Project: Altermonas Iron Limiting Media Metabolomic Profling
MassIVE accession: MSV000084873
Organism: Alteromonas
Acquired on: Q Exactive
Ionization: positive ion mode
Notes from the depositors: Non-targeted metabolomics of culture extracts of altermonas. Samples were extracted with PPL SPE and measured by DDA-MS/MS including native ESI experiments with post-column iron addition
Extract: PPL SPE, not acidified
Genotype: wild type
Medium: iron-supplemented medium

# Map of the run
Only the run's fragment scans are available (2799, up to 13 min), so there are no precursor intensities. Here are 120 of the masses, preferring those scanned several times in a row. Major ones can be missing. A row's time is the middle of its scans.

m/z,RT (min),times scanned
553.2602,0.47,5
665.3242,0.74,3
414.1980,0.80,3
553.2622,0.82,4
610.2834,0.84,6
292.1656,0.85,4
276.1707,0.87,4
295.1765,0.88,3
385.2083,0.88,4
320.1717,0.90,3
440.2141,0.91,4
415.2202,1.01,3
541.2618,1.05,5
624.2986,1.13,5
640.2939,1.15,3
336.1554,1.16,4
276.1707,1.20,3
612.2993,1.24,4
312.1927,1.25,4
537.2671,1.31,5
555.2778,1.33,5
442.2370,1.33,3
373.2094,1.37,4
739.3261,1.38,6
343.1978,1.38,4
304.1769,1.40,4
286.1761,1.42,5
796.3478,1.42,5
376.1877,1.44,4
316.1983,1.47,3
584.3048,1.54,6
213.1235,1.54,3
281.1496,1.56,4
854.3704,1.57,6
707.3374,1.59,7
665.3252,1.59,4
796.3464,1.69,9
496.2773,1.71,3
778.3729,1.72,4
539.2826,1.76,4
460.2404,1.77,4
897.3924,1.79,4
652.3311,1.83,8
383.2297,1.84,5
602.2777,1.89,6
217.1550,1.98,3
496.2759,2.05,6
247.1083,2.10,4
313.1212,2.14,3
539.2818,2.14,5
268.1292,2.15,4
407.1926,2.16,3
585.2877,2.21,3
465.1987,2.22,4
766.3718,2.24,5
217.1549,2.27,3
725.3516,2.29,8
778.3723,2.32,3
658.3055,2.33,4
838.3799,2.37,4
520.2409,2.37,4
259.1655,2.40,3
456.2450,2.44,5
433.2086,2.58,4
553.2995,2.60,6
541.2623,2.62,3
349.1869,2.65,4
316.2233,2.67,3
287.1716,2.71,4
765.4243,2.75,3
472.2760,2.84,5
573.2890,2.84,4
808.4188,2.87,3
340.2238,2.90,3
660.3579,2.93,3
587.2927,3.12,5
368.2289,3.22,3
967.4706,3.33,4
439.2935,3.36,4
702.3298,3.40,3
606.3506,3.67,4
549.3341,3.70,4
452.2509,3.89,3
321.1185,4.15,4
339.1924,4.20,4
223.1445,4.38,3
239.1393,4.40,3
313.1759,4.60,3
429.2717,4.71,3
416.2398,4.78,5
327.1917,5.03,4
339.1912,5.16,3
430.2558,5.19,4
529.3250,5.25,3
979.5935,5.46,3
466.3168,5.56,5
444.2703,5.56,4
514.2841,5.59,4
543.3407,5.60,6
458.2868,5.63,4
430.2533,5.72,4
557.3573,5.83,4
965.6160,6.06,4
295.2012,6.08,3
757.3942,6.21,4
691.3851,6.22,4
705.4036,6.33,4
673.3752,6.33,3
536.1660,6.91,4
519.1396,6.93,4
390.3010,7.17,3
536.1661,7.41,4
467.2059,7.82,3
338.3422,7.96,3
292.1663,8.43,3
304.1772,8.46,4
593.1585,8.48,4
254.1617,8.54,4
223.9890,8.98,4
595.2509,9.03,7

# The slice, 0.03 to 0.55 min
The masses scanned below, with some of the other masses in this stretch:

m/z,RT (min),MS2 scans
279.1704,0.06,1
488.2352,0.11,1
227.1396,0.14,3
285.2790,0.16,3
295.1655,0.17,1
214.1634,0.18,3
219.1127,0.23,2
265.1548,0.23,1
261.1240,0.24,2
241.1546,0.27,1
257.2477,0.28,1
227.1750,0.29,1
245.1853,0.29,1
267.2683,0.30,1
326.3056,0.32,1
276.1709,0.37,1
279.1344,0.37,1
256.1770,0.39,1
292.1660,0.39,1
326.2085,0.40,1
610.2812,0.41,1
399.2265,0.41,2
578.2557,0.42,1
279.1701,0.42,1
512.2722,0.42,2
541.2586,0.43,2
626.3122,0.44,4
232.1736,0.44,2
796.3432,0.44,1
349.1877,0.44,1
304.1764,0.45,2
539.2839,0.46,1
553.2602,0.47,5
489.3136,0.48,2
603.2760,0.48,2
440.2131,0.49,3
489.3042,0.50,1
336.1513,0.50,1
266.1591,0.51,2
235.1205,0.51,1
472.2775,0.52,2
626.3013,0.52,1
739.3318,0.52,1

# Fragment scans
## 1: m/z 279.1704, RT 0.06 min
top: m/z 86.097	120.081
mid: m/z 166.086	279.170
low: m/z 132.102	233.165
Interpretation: Tentatively H-Phe-Leu-OH, CC(C)CC(NC(=O)C(N)Cc1ccccc1)C(=O)O or a related isomer (C15H22N2O3, [M+H]+).
Peaks:
86.097: C5H12N+
120.081: C8H10N+
166.086: C9H12NO2+
279.170: precursor

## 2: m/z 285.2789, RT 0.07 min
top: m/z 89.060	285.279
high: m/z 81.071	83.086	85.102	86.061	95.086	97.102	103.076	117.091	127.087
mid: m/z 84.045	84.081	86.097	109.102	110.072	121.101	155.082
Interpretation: Fragments with one fitting formula: 117.091 C6H13O2+, 103.076 C5H11O2+, 97.102 C7H13+, 89.060 C4H9O2+, 85.102 C6H13+, 84.081 C5H10N+, 84.045 C4H6NO+, 83.086 C6H11+, 81.071 C6H9+. Often a marker: 89.060 (polyethylene glycol unit), 84.081 (lysine or pipecolate immonium), 84.045 (glutamate or glutamine fragment); isomers are possible.

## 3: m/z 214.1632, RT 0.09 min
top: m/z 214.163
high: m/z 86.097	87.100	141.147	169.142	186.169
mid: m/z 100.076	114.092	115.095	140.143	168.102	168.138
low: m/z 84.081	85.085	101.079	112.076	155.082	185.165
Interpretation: Losses from the precursor: CO to 186.169, CH3NO to 169.142. Fragments with one fitting formula: 140.143 C9H18N+, 86.097 C5H12N+, 84.081 C5H10N+. Often a marker: 86.097 (leucine or isoleucine immonium); isomers are possible.

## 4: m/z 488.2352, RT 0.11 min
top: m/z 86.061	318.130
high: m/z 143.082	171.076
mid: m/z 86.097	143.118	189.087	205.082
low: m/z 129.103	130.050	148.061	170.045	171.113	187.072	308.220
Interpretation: Tentatively CC(C)CC(NC(=O)CN)C(=O)N1CC(O)CC1C(=O)NCC(=O)NC(CCC(=O)O)C(=O)O or a related isomer (C20H33N5O9, [M+H]+). Likely class: Carboxylic acids and derivatives.
Candidates for C20H33N5O9 [M+H]+, with the chance of each:
0.41 CC(C)CC(NC(=O)CN)C(=O)N1CC(O)CC1C(=O)NCC(=O)NC(CCC(=O)O)C(=O)O
0.04 CCC(C)C(NC(=O)CN)C(=O)N1CC(O)CC1C(=O)NCC(=O)NC(CCC(=O)O)C(=O)O (in silico)
0.55 not listed
Peaks:
86.061: C4H8NO+
86.097: C5H12N+
143.082: C6H11N2O2+
143.118: C7H15N2O+
171.076: C7H11N2O3+
189.087: C7H13N2O4+
205.082: C7H13N2O5+
318.130: C12H20N3O7+

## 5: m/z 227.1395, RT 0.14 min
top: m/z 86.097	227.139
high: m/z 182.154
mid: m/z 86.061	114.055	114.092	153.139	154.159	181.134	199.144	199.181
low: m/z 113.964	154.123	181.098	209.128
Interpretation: Ion C11H19N2O3+, likely [M+H]+ of C11H18N2O3; structure open. Likely class: Carboxylic acids and derivatives.
Candidates for C11H18N2O3 [M+H]+, with the chance of each:
0.15 cyclo(L-Leu-L-4-Hyp), CC(C)CC1NC(=O)C2CC(O)CN2C1=O
0.11 CC(C)CC1NC(=O)C2C(O)CCN2C1=O
0.06 CCC(C)C1NC(=O)C2CC(O)CN2C1=O
0.04 CCC(C)C1NC(=O)C2C(O)CCN2C1=O
0.03 CC(C)CC1N=C(O)C2CCC(O)N2C1=O
0.61 not listed
Peaks:
86.061: C4H8NO+
86.097: C5H12N+
114.055: C5H8NO2+
114.092: C6H12NO+
153.139: C9H17N2+ (C2H2O3 lost)
181.134: C10H17N2O+ (CH2O2 lost)
199.144: C10H19N2O2+ (CO lost)
227.139: precursor

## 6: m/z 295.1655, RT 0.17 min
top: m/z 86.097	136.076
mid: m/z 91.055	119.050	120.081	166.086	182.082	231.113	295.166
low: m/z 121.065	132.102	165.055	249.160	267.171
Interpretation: Likely Ile-Tyr, CCC(C)C(N)C(=O)NC(Cc1ccc(O)cc1)C(=O)O or a close isomer (C15H22N2O4, [M+H]+).
Peaks:
86.097: C5H12N+
91.055: C7H7+
119.050: C8H7O+
120.081: C8H10N+
136.076: C8H10NO+
166.086: C9H12NO2+
182.082: C9H12NO3+
231.113: C13H15N2O2+
295.166: precursor

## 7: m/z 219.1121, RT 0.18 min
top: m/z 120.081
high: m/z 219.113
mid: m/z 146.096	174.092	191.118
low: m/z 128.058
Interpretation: The ion is C12H15N2O2+. Likely class: Carboxylic acids and derivatives.
Candidates for C12H14N2O2 [M+H]+, with the chance of each:
0.28 Cyclo(L-Phe-Ala), CC1NC(=O)C(Cc2ccccc2)NC1=O
0.72 not listed
Peaks:
120.081: C8H10N+ (C4H5NO2 lost)
146.096: C10H12N+ (C2H3NO2 lost)
174.092: C11H12NO+ (CH3NO lost)
191.118: C11H15N2O+ (CO lost)
219.113: precursor

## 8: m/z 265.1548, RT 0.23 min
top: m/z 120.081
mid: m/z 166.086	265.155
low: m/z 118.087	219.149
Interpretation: Likely Phenylalanylvaline, CC(C)C(NC(=O)C(N)Cc1ccccc1)C(=O)O or a close isomer (C14H20N2O3, [M+H]+). Likely class: Carboxylic acids and derivatives.
Candidates for C14H20N2O3 [M+H]+, with the chance of each:
0.40 Phenylalanylvaline, CC(C)C(NC(=O)C(N)Cc1ccccc1)C(=O)O
0.60 not listed
Peaks:
120.081: C8H10N+
166.086: C9H12NO2+ (C5H9NO lost)
265.155: precursor

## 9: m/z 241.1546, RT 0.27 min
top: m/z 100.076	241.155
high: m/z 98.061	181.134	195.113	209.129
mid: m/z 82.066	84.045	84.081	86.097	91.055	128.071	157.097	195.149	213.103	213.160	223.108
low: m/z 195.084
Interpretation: Ion C12H21N2O3+, likely [M+H]+ of C12H20N2O3; structure open. Likely class: Carboxylic acids and derivatives.
Candidates for C12H20N2O3 [M+H]+, with the chance of each:
0.21 Gallaecimonamide B, COC12CCCN1C(=O)C(CC(C)C)NC2=O
0.13 Methylcordysinin A, COC1CCC2C(=O)NC(CC(C)C)C(=O)N12
0.66 not listed
Peaks:
82.066: C5H8N+
84.045: C4H6NO+
84.081: C5H10N+
86.097: C5H12N+
91.055: C7H7+
98.061: C5H8NO+
100.076: C5H10NO+
128.071: C6H10NO2+
157.097: C7H13N2O2+ (C5H8O lost)
181.134: C10H17N2O+ (C2H4O2 lost)
195.113: C10H15N2O2+ (C2H6O lost)
195.149: C11H19N2O+ (CH2O2 lost)
209.129: C11H17N2O2+ (CH4O lost)
213.160: C11H21N2O2+ (CO lost)
241.155: precursor

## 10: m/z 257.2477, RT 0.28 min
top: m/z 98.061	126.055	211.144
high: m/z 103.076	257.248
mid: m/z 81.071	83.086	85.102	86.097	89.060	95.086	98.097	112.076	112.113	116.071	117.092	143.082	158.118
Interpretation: Best ion formula, uncertain: C16H33O2+. Some main peaks are unassigned, so the spectrum may be mixed.

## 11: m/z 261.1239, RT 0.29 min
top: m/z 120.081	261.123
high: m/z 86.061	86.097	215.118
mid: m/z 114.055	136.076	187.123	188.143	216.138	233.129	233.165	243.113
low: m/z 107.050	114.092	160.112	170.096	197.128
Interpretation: Ion C14H17N2O3+, likely [M+H]+ of C14H16N2O3; structure open. Likely class: Carboxylic acids and derivatives.
Candidates for C14H16N2O3 [M+H]+, with the chance of each:
0.26 cyclo(Phe-4-Hyp), O=C1C(Cc2ccccc2)N=C(O)C2CC(O)CN12
0.10 cyclo(-L-Phe-D-6-Hyp), O=C1C(Cc2ccccc2)N=C(O)C2(O)CCCN12
0.04 3S-hydroxylcyclo(S-Pro-S-Phe), O=C1NC(Cc2ccccc2)C(=O)N2C(O)CCC12
0.60 not listed
Peaks:
86.061: C4H8NO+
86.097: C5H12N+
114.055: C5H8NO2+
120.081: C8H10N+
136.076: C8H10NO+
187.123: C12H15N2+ (C2H2O3 lost)
215.118: C13H15N2O+ (CH2O2 lost)
233.129: C13H17N2O2+ (CO lost)
243.113: C14H15N2O2+ (H2O lost)
261.123: precursor

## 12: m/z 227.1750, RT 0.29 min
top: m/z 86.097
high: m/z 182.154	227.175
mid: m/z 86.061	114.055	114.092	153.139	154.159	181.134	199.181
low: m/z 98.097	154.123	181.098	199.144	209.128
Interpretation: The ion is C12H23N2O2+. Likely class: Carboxylic acids and derivatives.
Peaks:
86.061: C4H8NO+
86.097: C5H12N+
114.055: C5H8NO2+
114.092: C6H12NO+
153.139: C9H17N2+ (C3H6O2 lost)
154.159: C10H20N+ (C2H3NO2 lost)
181.134: C10H17N2O+ (C2H6O lost)
182.154: C11H20NO+ (CH3NO lost)
199.181: C11H23N2O+ (CO lost)
227.175: precursor

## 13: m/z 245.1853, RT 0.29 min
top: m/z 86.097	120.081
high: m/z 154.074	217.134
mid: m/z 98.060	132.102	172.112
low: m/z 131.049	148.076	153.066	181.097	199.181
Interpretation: Ion C12H25N2O3+, likely [M+H]+ of C12H24N2O3; structure open.
Candidates for C12H24N2O3 [M+H]+, with the chance of each:
0.08 Isoleucylisoleucine, CCC(C)C(N)C(=O)NC(C(=O)O)C(C)CC
0.06 H-Leu-Ile-OH, CCC(C)C(NC(=O)C(N)CC(C)C)C(=O)O
0.05 Leucylleucine, CC(C)CC(N)C(=O)NC(CC(C)C)C(=O)O
0.04 H-Ile-Leu-OH, CCC(C)C(N)C(=O)NC(CC(C)C)C(=O)O
0.77 not listed
Peaks:
86.097: C5H12N+
98.060: C5H8NO+
120.081: C8H10N+
132.102: C6H14NO2+

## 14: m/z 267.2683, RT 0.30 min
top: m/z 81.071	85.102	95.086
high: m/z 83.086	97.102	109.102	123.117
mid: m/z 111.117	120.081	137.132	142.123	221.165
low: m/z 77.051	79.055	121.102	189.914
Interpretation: The ion is C18H35O+. Likely class: Fatty Acyls.
Candidates for C18H36O2 [M+H-H2O]+, with the chance of each:
0.10 stearic acid, CCCCCCCCCCCCCCCCCC(=O)O
0.90 not listed
Peaks:
81.071: C6H9+
83.086: C6H11+
85.102: C6H13+
95.086: C7H11+
97.102: C7H13+
109.102: C8H13+
111.117: C8H15+
123.117: C9H15+
137.132: C10H17+

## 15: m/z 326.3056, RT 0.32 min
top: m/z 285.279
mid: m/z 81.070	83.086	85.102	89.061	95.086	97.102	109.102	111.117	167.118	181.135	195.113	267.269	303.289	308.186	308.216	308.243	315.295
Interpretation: The ion is C20H40NO2+.
Peaks:
81.070: C6H9+
83.086: C6H11+
85.102: C6H13+
95.086: C7H11+
97.102: C7H13+
109.102: C8H13+
111.117: C8H15+
267.269: C18H35O+ (C2H5NO lost)
285.279: C18H37O2+ (C2H3N lost)

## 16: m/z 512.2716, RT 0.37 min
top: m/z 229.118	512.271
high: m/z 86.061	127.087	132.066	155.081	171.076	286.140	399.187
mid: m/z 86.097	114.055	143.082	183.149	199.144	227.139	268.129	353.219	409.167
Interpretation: Ion C23H38N5O8+, likely [M+H]+ of C23H37N5O8; structure open.
Peaks:
86.061: C4H8NO+
86.097: C5H12N+
114.055: C5H8NO2+
127.087: C6H11N2O+
132.066: C5H10NO3+
143.082: C6H11N2O2+
155.081: C7H11N2O2+
171.076: C7H11N2O3+
183.149: C10H19N2O+
199.144: C10H19N2O2+
227.139: C11H19N2O3+
229.118: C10H17N2O4+
268.129: C12H18N3O4+
286.140: C12H20N3O5+
399.187: C17H27N4O7+
512.271: precursor

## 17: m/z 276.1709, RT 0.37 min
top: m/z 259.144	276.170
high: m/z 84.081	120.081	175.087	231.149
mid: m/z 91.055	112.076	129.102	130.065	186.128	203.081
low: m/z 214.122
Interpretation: The ion is C15H22N3O2+.
Candidates for C15H21N3O2 [M+H]+, with the chance of each:
0.41 3-(4-aminobutyl)-6-benzylpiperazine-2,5-dione, NCCCCC1NC(=O)C(Cc2ccccc2)NC1=O
0.59 not listed
Peaks:
84.081: C5H10N+
91.055: C7H7+
112.076: C6H10NO+
120.081: C8H10N+
129.102: C6H13N2O+
130.065: C9H8N+
175.087: C10H11N2O+
186.128: C13H16N+ (C2H6N2O2 lost)
203.081: C11H11N2O2+ (C4H11N lost)
231.149: C14H19N2O+ (CH3NO lost)
259.144: C15H19N2O2+ (NH3 lost)
276.170: precursor

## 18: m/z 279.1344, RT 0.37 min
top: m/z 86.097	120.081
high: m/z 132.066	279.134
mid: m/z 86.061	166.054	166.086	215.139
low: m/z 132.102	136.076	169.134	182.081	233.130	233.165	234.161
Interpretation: The ion is C14H19N2O4+. This ion alone may not settle the call.
Peaks:
86.061: C4H8NO+
86.097: C5H12N+
120.081: C8H10N+
132.066: C5H10NO3+
166.086: C9H12NO2+
279.134: precursor

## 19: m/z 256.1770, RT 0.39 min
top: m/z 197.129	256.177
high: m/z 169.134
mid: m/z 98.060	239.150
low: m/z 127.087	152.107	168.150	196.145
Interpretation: Ion C11H22N5O2+, likely [M+H]+ of C11H21N5O2; structure open.
Candidates for C11H21N5O2 [M+H]+, with the chance of each:
0.18 CC(C)C1NC(=O)C(CCCNC(=N)N)NC1=O (in silico)
0.82 not listed
Peaks:
98.060: C5H8NO+
169.134: C9H17N2O+ (C2H5N3O lost)
197.129: C10H17N2O2+ (CH5N3 lost)
239.150: C11H19N4O2+ (NH3 lost)
256.177: precursor

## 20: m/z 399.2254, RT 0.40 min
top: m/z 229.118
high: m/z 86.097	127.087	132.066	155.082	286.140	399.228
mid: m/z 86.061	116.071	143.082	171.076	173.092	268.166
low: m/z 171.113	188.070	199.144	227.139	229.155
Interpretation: Ion C18H31N4O6+, likely [M+H]+ of C18H30N4O6; structure open. Likely class: Polypeptides.
Peaks:
86.061: C4H8NO+
86.097: C5H12N+
116.071: C5H10NO2+
127.087: C6H11N2O+
132.066: C5H10NO3+
143.082: C6H11N2O2+
155.082: C7H11N2O2+
171.076: C7H11N2O3+
173.092: C7H13N2O3+
229.118: C10H17N2O4+
268.166: C13H22N3O3+
286.140: C12H20N3O5+
399.228: precursor

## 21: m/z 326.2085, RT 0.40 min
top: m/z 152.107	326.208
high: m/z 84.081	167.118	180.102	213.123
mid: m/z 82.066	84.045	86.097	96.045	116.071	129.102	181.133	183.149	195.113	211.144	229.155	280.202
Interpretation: The ion is C16H28N3O4+.
Candidates for C16H27N3O4 [M+H]+, with the chance of each:
0.15 Leu-Pro-Pro, CC(C)CC(N)C(=O)N1CCCC1C(=O)N1CCCC1C(=O)O
0.06 Ile-Pro-Pro, CCC(C)C(N)C(=O)N1CCCC1C(=O)N1CCCC1C(=O)O
0.04 Pro-Ile-Pro, CCC(C)C(NC(=O)C1CCCN1)C(=O)N1CCCC1C(=O)O
0.75 not listed
Peaks:
82.066: C5H8N+
84.045: C4H6NO+
84.081: C5H10N+
86.097: C5H12N+
96.045: C5H6NO+
116.071: C5H10NO2+
129.102: C6H13N2O+
152.107: C9H14NO+
167.118: C9H15N2O+
180.102: C10H14NO2+
181.133: C10H17N2O+
183.149: C10H19N2O+
195.113: C10H15N2O2+
211.144: C11H19N2O2+
213.123: C10H17N2O3+
229.155: C11H21N2O3+ (C5H7NO lost)
280.202: C15H26N3O2+ (CH2O2 lost)
326.208: precursor

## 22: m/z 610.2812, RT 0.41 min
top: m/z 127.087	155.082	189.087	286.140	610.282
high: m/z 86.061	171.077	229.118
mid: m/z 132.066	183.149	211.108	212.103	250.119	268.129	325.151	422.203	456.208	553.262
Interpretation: Tentatively NCC(=O)N1CCCC1C(=O)N1CC(O)CC1C(=O)NCC(=O)N1CCCC1C(=O)N1CC(O)CC1C(=O)NCC(=O)O or a related isomer (C26H39N7O10, [M+H]+).
Peaks:
86.061: C4H8NO+
127.087: C6H11N2O+
132.066: C5H10NO3+
155.082: C7H11N2O2+
171.077: C7H11N2O3+
183.149: C10H19N2O+
189.087: C7H13N2O4+
211.108: C10H15N2O3+
212.103: C9H14N3O3+
229.118: C10H17N2O4+
250.119: C12H16N3O3+
268.129: C12H18N3O4+
456.208: C19H30N5O8+
553.262: C24H37N6O9+ (C2H3NO lost)
610.282: precursor

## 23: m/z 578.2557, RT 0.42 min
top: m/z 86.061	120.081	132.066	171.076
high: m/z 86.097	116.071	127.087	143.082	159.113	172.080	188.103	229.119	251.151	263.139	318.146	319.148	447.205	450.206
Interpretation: Fragments with one fitting formula: 171.076 C7H11N2O3+, 143.082 C6H11N2O2+, 132.066 C5H10NO3+, 127.087 C6H11N2O+, 120.081 C8H10N+, 116.071 C5H10NO2+, 86.097 C5H12N+, 86.061 C4H8NO+. Often a marker: 120.081 (phenylalanine immonium), 86.097 (leucine or isoleucine immonium); isomers are possible.

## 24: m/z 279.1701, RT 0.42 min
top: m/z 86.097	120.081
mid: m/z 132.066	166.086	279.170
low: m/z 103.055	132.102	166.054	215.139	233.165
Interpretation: The ion is C15H23N2O3+. Likely class: Carboxylic acids and derivatives.
Peaks:
86.097: C5H12N+
120.081: C8H10N+
132.066: C5H10NO3+
166.086: C9H12NO2+
279.170: precursor

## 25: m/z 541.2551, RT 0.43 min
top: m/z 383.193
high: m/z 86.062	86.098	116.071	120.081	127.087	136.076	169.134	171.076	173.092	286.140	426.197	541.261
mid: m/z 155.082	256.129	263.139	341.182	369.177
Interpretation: Fragments with one fitting formula: 173.092 C7H13N2O3+, 171.076 C7H11N2O3+, 127.087 C6H11N2O+, 120.081 C8H10N+, 116.071 C5H10NO2+. Often a marker: 120.081 (phenylalanine immonium); isomers are possible.

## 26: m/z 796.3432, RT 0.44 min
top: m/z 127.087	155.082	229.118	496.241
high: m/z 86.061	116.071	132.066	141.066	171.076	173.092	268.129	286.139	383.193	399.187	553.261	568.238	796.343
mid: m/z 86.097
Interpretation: Fragments with one fitting formula: 173.092 C7H13N2O3+, 171.076 C7H11N2O3+, 141.066 C6H9N2O2+, 132.066 C5H10NO3+, 127.087 C6H11N2O+, 116.071 C5H10NO2+, 86.097 C5H12N+, 86.061 C4H8NO+.

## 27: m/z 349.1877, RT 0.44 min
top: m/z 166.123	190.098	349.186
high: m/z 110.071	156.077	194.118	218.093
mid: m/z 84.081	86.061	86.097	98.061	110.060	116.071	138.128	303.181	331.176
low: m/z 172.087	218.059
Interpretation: Losses from the precursor: H2O to 331.176, CH2O2 to 303.181. Ranked ion formulas (unconfirmed): C17H25N4O4+, score 0.88. The first would be C17H24N4O4 as [M+H]+. If C17H25N4O4+: fragment formulas: 331.176 C17H23N4O3+, 303.181 C16H23N4O2+, 218.093 C11H12N3O2+, 194.118 C11H16NO2+, 190.098 C10H12N3O+, 166.123 C10H16NO+, 156.077 C6H10N3O2+, 138.128 C9H16N+, 116.071 C5H10NO2+, 110.071 C5H8N3+, 110.060 C6H8NO+, 98.061 C5H8NO+, 86.097 C5H12N+, 86.061 C4H8NO+, 84.081 C5H10N+.

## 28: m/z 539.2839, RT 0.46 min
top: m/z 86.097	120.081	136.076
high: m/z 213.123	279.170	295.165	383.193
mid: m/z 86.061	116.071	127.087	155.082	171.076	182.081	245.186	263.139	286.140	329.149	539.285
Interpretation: Fragments with one fitting formula: 171.076 C7H11N2O3+, 127.087 C6H11N2O+, 120.081 C8H10N+, 116.071 C5H10NO2+, 86.097 C5H12N+, 86.061 C4H8NO+. Often a marker: 120.081 (phenylalanine immonium), 86.097 (leucine or isoleucine immonium); isomers are possible.

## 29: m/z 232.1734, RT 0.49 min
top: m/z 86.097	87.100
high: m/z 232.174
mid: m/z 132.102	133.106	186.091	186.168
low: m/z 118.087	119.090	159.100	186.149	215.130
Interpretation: Tentatively H-Ile-Val-OH, CCC(C)C(N)C(=O)NC(C(=O)O)C(C)C or a related isomer (C11H22N2O3, [M+H]+). Likely class: Carboxylic acids and derivatives. The selected precursor is its M+1 isotope peak.

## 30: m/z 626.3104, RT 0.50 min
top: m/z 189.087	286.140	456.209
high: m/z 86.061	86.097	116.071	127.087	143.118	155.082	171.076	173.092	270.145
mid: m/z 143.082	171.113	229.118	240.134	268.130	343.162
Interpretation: Fragments with one fitting formula: 173.092 C7H13N2O3+, 171.076 C7H11N2O3+, 143.082 C6H11N2O2+, 127.087 C6H11N2O+, 116.071 C5H10NO2+, 86.097 C5H12N+, 86.061 C4H8NO+. Often a marker: 86.097 (leucine or isoleucine immonium); isomers are possible.

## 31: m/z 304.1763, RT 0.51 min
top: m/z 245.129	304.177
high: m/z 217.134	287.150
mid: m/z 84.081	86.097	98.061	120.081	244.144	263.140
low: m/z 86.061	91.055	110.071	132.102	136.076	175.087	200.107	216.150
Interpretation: Tentatively N=C(N)NCCCC1NC(=O)C(Cc2ccccc2)NC1=O or a related isomer (C15H21N5O2, [M+H]+).
Candidates for C15H21N5O2 [M+H]+, with the chance of each:
0.43 N=C(N)NCCCC1NC(=O)C(Cc2ccccc2)NC1=O
0.57 not listed
Peaks:
84.081: C5H10N+
86.097: C5H12N+
98.061: C5H8NO+
120.081: C8H10N+
200.107: C13H14NO+
217.134: C13H17N2O+ (C2H5N3O lost)
244.144: C14H18N3O+ (CH4N2O lost)
245.129: C14H17N2O2+ (CH5N3 lost)
287.150: C15H19N4O2+ (NH3 lost)
304.177: precursor

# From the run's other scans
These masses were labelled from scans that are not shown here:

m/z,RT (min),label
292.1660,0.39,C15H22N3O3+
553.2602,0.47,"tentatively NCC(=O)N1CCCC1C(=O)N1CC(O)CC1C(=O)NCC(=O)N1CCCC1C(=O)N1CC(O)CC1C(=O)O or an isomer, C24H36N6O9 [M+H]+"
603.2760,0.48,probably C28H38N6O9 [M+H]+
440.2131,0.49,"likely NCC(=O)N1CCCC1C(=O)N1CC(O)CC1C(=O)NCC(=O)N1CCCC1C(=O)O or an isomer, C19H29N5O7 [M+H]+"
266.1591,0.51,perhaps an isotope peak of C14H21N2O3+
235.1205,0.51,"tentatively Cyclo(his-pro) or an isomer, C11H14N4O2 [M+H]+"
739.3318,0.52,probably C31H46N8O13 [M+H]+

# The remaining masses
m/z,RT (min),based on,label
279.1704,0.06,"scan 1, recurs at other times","tentatively H-Phe-Leu-OH or an isomer, C15H22N2O3 [M+H]+ (perhaps background, or a peak's tail)"
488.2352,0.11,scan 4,"tentatively CC(C)CC(NC(=O)CN)C(=O)N1CC(O)CC1C(=O)NCC(=O)NC(CCC(=O)O)C(=O)O or an isomer, C20H33N5O9 [M+H]+"
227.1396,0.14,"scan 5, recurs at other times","probably C11H18N2O3 [M+H]+ (perhaps background, or a peak's tail)"
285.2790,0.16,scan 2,not assigned
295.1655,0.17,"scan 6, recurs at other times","likely Ile-Tyr or an isomer, C15H22N2O4 [M+H]+ (perhaps background, or a peak's tail)"
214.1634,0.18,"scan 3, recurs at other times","not assigned (perhaps background, or a peak's tail)"
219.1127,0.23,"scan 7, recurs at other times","C12H15N2O2+ (perhaps background, or a peak's tail)"
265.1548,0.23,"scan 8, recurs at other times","likely Phenylalanylvaline or an isomer, C14H20N2O3 [M+H]+ (perhaps background, or a peak's tail)"
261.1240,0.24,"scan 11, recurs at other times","probably C14H16N2O3 [M+H]+ (perhaps background, or a peak's tail)"
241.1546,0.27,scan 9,probably C12H20N2O3 [M+H]+
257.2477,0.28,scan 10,tentatively C16H33O2+ (the spectrum may be mixed)
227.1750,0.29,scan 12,C12H23N2O2+
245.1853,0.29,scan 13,probably C12H24N2O3 [M+H]+
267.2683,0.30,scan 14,C18H35O+
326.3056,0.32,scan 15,C20H40NO2+
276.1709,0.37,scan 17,C15H22N3O2+
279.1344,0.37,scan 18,probably C14H19N2O4+
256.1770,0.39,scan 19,probably C11H21N5O2 [M+H]+
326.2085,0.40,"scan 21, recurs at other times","C16H28N3O4+ (perhaps background, or a peak's tail)"
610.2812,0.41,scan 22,"tentatively NCC(=O)N1CCCC1C(=O)N1CC(O)CC1C(=O)NCC(=O)N1CCCC1C(=O)N1CC(O)CC1C(=O)NCC(=O)O or an isomer, C26H39N7O10 [M+H]+"
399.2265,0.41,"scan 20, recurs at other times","probably C18H30N4O6 [M+H]+ (perhaps background, or a peak's tail)"
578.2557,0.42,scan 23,not assigned
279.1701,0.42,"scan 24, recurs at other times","C15H23N2O3+ (perhaps background, or a peak's tail)"
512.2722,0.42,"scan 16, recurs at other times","probably C23H37N5O8 [M+H]+ (perhaps background, or a peak's tail)"
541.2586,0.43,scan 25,not assigned
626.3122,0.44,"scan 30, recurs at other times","not assigned (perhaps background, or a peak's tail)"
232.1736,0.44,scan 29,perhaps an isotope peak of C11H23N2O3+
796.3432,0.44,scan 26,not assigned
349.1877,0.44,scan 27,not assigned
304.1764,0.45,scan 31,"tentatively N=C(N)NCCCC1NC(=O)C(Cc2ccccc2)NC1=O or an isomer, C15H21N5O2 [M+H]+"
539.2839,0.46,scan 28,not assigned
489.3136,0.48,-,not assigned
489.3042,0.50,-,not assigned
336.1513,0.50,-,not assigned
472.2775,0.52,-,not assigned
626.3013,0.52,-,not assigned